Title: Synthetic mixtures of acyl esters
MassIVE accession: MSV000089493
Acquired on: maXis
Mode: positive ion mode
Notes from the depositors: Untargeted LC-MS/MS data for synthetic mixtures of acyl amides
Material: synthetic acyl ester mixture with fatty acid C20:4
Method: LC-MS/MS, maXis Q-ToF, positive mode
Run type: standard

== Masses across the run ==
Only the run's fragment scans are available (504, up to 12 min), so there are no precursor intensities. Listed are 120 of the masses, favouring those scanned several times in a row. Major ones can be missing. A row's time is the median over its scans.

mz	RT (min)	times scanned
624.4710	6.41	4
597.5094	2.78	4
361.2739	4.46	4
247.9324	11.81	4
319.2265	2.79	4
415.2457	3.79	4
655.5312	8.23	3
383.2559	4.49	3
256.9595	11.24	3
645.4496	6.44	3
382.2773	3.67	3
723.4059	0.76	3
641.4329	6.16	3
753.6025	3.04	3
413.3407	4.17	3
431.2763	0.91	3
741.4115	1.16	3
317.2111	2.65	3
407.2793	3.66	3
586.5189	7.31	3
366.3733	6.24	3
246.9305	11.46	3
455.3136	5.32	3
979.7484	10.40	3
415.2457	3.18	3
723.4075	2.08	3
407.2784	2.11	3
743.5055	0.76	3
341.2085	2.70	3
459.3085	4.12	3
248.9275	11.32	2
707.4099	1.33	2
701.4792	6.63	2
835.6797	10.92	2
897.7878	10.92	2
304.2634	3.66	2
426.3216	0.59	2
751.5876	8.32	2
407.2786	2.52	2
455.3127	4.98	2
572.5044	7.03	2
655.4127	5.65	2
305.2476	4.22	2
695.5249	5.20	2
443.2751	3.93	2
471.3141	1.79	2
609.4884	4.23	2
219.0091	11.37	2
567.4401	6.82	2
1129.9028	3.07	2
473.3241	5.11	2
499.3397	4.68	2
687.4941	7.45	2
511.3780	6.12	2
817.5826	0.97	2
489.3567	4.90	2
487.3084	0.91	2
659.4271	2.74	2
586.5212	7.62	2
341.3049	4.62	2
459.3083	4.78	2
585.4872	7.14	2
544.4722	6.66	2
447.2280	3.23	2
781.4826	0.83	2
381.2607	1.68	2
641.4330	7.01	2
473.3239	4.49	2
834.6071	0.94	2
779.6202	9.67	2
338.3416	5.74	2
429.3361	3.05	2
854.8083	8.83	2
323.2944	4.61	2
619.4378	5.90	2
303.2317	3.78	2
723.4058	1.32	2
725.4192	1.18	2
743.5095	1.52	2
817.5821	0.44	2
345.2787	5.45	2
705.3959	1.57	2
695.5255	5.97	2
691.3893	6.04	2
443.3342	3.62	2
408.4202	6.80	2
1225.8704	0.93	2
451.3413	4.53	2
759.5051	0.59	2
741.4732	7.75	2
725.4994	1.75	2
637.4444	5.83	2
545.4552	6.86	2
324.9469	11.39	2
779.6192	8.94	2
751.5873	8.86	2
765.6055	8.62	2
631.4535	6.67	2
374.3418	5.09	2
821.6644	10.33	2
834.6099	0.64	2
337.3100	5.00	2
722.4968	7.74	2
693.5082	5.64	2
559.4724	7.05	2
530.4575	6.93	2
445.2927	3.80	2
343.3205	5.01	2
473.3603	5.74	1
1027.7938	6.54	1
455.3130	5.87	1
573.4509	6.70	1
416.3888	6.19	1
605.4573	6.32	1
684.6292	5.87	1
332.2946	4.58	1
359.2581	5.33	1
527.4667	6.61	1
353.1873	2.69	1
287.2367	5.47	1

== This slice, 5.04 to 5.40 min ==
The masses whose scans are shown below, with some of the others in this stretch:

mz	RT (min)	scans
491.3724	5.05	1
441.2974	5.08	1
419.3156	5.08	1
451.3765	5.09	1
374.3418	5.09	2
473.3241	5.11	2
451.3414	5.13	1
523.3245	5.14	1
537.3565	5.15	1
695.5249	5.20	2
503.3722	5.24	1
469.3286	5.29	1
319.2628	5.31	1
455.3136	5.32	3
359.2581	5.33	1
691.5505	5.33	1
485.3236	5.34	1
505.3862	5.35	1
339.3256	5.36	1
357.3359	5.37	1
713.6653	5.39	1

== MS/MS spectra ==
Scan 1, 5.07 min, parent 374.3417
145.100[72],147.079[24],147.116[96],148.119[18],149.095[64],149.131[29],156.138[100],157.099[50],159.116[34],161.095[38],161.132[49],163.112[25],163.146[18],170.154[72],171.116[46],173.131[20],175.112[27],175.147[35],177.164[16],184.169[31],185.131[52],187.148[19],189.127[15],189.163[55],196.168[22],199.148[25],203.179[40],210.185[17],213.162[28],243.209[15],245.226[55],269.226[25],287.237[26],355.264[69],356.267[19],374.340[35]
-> Peaks explained: 156.138 C9H18NO+, 147.116 C11H15+. [M+H]+ of C25H43NO; probably amylamine-C20:4, CCCCCC=CCC=CCC=CCC=CCCCC(=O)NCCCCC or a near isomer.

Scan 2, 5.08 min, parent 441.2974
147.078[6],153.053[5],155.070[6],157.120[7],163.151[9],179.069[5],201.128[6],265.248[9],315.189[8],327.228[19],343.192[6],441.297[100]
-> CCCCCC=CCC=CCC=CCC=CCCCC(=O)OC(CCC)CC(=O)O or a close isomer (C26H42O4, [M+Na]+). Another ion of the same compound would help confirm this.

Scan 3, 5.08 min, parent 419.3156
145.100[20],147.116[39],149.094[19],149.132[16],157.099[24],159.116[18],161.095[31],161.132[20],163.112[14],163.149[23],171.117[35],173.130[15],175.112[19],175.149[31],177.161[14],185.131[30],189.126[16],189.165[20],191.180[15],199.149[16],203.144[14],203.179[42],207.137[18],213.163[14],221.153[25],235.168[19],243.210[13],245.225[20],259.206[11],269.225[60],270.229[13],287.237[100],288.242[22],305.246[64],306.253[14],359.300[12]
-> Elutes with scan 2, and together they fit one molecule, C26H42O4, as [M+Na]+ there and [M+H]+ here. That would make the ion C26H43O4+.

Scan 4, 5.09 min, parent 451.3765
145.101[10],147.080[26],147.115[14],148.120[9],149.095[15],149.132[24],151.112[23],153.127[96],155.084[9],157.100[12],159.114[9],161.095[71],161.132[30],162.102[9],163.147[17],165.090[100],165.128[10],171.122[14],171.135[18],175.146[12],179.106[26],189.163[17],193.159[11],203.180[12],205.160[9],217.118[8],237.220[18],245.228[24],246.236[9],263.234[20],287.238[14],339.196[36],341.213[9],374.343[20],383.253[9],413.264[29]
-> Peaks explained: 165.090 C10H13O2+, 161.095 C11H13O+, 153.127 C10H17O+. Best ion formula, uncertain: C28H51O4+.

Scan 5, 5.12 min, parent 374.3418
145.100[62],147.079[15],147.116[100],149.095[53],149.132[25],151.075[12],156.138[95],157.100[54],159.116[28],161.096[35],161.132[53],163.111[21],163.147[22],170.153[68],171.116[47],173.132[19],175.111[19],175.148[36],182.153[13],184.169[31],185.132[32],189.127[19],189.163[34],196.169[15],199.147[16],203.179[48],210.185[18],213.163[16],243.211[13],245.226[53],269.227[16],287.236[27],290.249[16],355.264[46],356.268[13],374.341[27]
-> Assigned ions: 170.153 C10H20NO+, 156.138 C9H18NO+, 147.116 C11H15+. Composition C25H44NO+; not identified further.

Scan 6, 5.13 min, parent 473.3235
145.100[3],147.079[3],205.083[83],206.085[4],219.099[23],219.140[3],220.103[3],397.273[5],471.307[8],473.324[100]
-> Likely formula C27H46O5 ([M+Na]+, ion C27H46NaO5+).

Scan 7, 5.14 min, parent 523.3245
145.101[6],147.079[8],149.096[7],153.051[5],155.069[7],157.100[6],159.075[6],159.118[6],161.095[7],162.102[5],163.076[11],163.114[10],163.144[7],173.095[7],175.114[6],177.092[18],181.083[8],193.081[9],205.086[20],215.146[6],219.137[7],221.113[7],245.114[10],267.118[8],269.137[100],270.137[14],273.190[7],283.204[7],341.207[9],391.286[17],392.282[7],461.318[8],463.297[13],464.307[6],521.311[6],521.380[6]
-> [M+Na]+ of C27H48O8; a weak lead is 2,3-diacetyloxypropyl 12-acetyloxyoctadecanoate, CCCCCCC(CCCCCCCCCCC(=O)OCC(COC(C)=O)OC(C)=O)OC(C)=O or something close to it. A better scan would help confirm this.
Possible structures for C27H48O8 [M+Na]+ (probability):
2,3-diacetyloxypropyl 12-acetyloxyoctadecanoate, CCCCCCC(CCCCCCCCCCC(=O)OCC(COC(C)=O)OC(C)=O)OC(C)=O: 0.34
1,3-diacetyloxypropan-2-yl 12-acetyloxyoctadecanoate, CCCCCCC(CCCCCCCCCCC(=O)OC(COC(C)=O)COC(C)=O)OC(C)=O: 0.06
CCCCCCCC(CCCCCCCCCC(=O)OCC(COC(C)=O)OC(C)=O)OC(C)=O: 0.06
2,3-diacetyloxypropyl 3-acetyloxyoctadecanoate, CCCCCCCCCCCCCCCC(CC(=O)OCC(COC(C)=O)OC(C)=O)OC(C)=O: 0.03
other: 0.51

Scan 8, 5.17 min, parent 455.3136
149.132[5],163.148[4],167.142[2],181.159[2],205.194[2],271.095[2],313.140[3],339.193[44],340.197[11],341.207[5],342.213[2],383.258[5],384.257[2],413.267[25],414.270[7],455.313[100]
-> Fragments: 413.267 C24H38NaO4+, 339.193 C20H28NaO3+. Likely formula C27H44O4 ([M+Na]+, ion C27H44NaO4+).

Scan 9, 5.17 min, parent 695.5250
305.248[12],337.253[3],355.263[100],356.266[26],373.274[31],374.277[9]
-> Peaks explained: 373.274 C24H37O3+, 355.263 C24H35O2+, 305.248 C20H33O2+. Likely formula C44H70O6 ([M+H]+, ion C44H71O6+).
Possible structures for C44H70O6 [M+H]+ (probability):
CCC=CCC=CCC=CCC=CCCCCCCC(=O)OC1CCC2(C)C(C1)CC(O)C1C2CC(O)C2(C)C(C(C)CCC(=O)O)CCC12 (in silico): 0.20
other: 0.80

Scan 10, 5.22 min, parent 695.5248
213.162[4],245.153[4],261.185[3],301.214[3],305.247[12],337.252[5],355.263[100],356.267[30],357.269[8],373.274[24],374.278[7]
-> Assigned product ions: 373.274 C24H37O3+, 355.263 C24H35O2+, 337.252 C24H33O+, 305.247 C20H33O2+. Likely formula C44H70O6 ([M+H]+, ion C44H71O6+).
Possible structures for C44H70O6 [M+H]+ (probability):
CCC=CCC=CCC=CCC=CCCCCCCC(=O)OC1CCC2(C)C(C1)CC(O)C1C2CC(O)C2(C)C(C(C)CCC(=O)O)CCC12 (in silico): 0.20
other: 0.80

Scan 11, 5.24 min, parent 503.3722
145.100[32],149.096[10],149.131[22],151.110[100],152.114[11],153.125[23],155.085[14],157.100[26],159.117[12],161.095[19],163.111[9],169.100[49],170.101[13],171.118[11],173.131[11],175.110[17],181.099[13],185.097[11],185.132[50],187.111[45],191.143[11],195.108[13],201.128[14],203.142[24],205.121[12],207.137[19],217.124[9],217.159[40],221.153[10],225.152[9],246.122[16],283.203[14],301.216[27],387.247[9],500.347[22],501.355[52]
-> Fragments: 301.216 C20H29O2+, 203.142 C14H19O+, 187.111 C13H15O+, 185.132 C14H17+, 169.100 C13H13+, 151.110 C10H15O+. Best ion formula, uncertain: C31H51O5+.

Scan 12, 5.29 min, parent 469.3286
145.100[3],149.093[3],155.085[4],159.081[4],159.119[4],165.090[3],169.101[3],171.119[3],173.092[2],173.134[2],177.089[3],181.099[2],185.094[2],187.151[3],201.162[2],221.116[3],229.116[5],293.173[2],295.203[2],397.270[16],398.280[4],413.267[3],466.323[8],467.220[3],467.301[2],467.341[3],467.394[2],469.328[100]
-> Assigned ions: 397.270 C24H38NaO3+, 159.081 C11H11O+, 155.085 C12H11+. Best ion formula, uncertain: C28H46NaO4+.

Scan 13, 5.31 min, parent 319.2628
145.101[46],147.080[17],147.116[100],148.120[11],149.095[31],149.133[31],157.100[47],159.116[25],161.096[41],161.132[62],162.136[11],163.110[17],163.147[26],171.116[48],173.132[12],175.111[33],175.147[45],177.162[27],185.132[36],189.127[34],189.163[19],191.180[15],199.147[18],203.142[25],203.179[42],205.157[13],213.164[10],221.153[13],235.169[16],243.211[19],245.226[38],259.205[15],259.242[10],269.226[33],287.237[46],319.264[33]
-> Fragments: 287.237 C20H31O+, 171.116 C13H15+, 147.116 C11H15+. A weak lead: FA 20:4 methyl ester, C21H34O2, [M+H]+.

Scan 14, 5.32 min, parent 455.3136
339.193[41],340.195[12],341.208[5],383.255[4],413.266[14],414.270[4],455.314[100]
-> Assigned product ions: 413.266 C24H38NaO4+, 341.208 C20H30NaO3+. Likely formula C27H44O4 ([M+Na]+, ion C27H44NaO4+).

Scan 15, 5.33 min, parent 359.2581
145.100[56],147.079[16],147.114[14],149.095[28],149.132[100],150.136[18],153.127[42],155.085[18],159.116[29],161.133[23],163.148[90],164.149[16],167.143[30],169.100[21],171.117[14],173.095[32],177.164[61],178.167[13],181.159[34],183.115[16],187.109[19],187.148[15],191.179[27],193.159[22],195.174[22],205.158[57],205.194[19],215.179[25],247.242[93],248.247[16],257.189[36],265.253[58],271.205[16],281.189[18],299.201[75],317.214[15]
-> Fragment formulas: 247.242 C18H31+, 205.158 C14H21O+, 177.164 C13H21+, 163.148 C12H19+. Best ion formula, uncertain: C23H35O3+.

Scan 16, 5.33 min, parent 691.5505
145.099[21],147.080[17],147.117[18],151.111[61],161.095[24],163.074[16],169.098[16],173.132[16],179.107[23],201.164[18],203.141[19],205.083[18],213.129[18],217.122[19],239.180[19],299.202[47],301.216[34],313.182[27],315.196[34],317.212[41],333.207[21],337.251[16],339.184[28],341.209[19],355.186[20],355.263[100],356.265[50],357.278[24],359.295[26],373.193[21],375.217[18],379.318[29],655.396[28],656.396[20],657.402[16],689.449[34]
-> Best ion formula, uncertain: C42H75O7+. A better scan would help confirm this.

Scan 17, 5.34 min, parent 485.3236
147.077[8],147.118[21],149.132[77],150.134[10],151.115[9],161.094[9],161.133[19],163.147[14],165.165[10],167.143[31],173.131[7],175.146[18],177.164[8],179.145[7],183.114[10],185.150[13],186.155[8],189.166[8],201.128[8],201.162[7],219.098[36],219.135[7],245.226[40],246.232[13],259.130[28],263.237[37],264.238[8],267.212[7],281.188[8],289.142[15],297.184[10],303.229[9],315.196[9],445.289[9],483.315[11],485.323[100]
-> Fragment formulas: 263.237 C18H31O+, 245.226 C18H29+, 219.098 C11H16NaO3+. Best ion formula, uncertain: C28H46NaO5+.

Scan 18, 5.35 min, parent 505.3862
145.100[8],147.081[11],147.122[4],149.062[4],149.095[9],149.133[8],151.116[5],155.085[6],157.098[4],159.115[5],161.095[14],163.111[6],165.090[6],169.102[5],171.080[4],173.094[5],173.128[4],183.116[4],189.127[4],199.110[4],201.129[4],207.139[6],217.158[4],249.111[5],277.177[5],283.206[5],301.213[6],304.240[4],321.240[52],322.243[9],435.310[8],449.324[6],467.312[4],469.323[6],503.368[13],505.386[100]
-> By mass alone: 173.128 C8H17N2O2+, 155.085 C12H11+.

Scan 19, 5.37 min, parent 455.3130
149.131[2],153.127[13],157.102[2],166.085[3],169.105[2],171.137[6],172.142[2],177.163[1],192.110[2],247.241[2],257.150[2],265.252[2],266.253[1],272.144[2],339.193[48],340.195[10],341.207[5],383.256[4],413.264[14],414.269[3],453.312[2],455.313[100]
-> Assigned ions: 413.264 C24H38NaO4+, 339.193 C20H28NaO3+. Likely formula C27H44O4 ([M+Na]+, ion C27H44NaO4+).

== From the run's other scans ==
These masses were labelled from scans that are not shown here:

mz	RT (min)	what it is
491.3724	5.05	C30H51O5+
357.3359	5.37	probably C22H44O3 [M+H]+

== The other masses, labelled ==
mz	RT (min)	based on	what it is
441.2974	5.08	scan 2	likely CCCCCC=CCC=CCC=CCC=CCCCC(=O)OC(CCC)CC(=O)O or an isomer, C26H42O4 [M+Na]+
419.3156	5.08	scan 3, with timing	probably [M+H]+ of the molecule that gives 441.2974 (likely CCCCCC=CCC=CCC=CCC=CCCCC(=O)OC(CCC)CC(=O)O or an isomer)
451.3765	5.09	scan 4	tentatively C28H51O4+
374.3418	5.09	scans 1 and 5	likely amylamine-C20:4 or an isomer, C25H43NO [M+H]+
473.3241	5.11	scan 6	probably C27H46O5 [M+Na]+
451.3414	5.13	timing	probably [M+H]+ of the molecule that gives 473.3241 (C27H46O5)
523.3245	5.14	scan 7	tentatively 2,3-diacetyloxypropyl 12-acetyloxyoctadecanoate or an isomer, C27H48O8 [M+Na]+
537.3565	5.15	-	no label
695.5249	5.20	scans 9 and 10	probably C44H70O6 [M+H]+
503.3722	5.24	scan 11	tentatively C31H51O5+
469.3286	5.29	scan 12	tentatively C28H46NaO4+
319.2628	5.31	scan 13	tentatively FA 20:4 methyl ester, C21H34O2 [M+H]+
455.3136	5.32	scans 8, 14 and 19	probably C27H44O4 [M+Na]+
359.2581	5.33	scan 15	tentatively C23H35O3+
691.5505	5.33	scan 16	tentatively C42H75O7+
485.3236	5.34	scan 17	tentatively C28H46NaO5+
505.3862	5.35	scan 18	no label
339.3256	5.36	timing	probably [M+H-H2O]+ of the molecule that gives 357.3359 (C22H44O3)
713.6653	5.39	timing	probably [2M+H]+ of the molecule that gives 357.3359 (C22H44O3)

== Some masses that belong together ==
- At 5.08 min, 2 masses probably come from one molecule, likely CCCCCC=CCC=CCC=CCC=CCCCC(=O)OC(CCC)CC(=O)O or an isomer (C26H42O4): 441.2974 [M+Na]+ and 419.3156 [M+H]+.
- At 5.11 min, 2 masses probably come from one molecule, C27H46O5: 473.3241 [M+Na]+ and 451.3414 [M+H]+.
- At 5.37 min, 3 masses probably come from one molecule, C22H44O3: 357.3359 [M+H]+, 339.3256 [M+H-H2O]+ and 713.6653 [2M+H]+.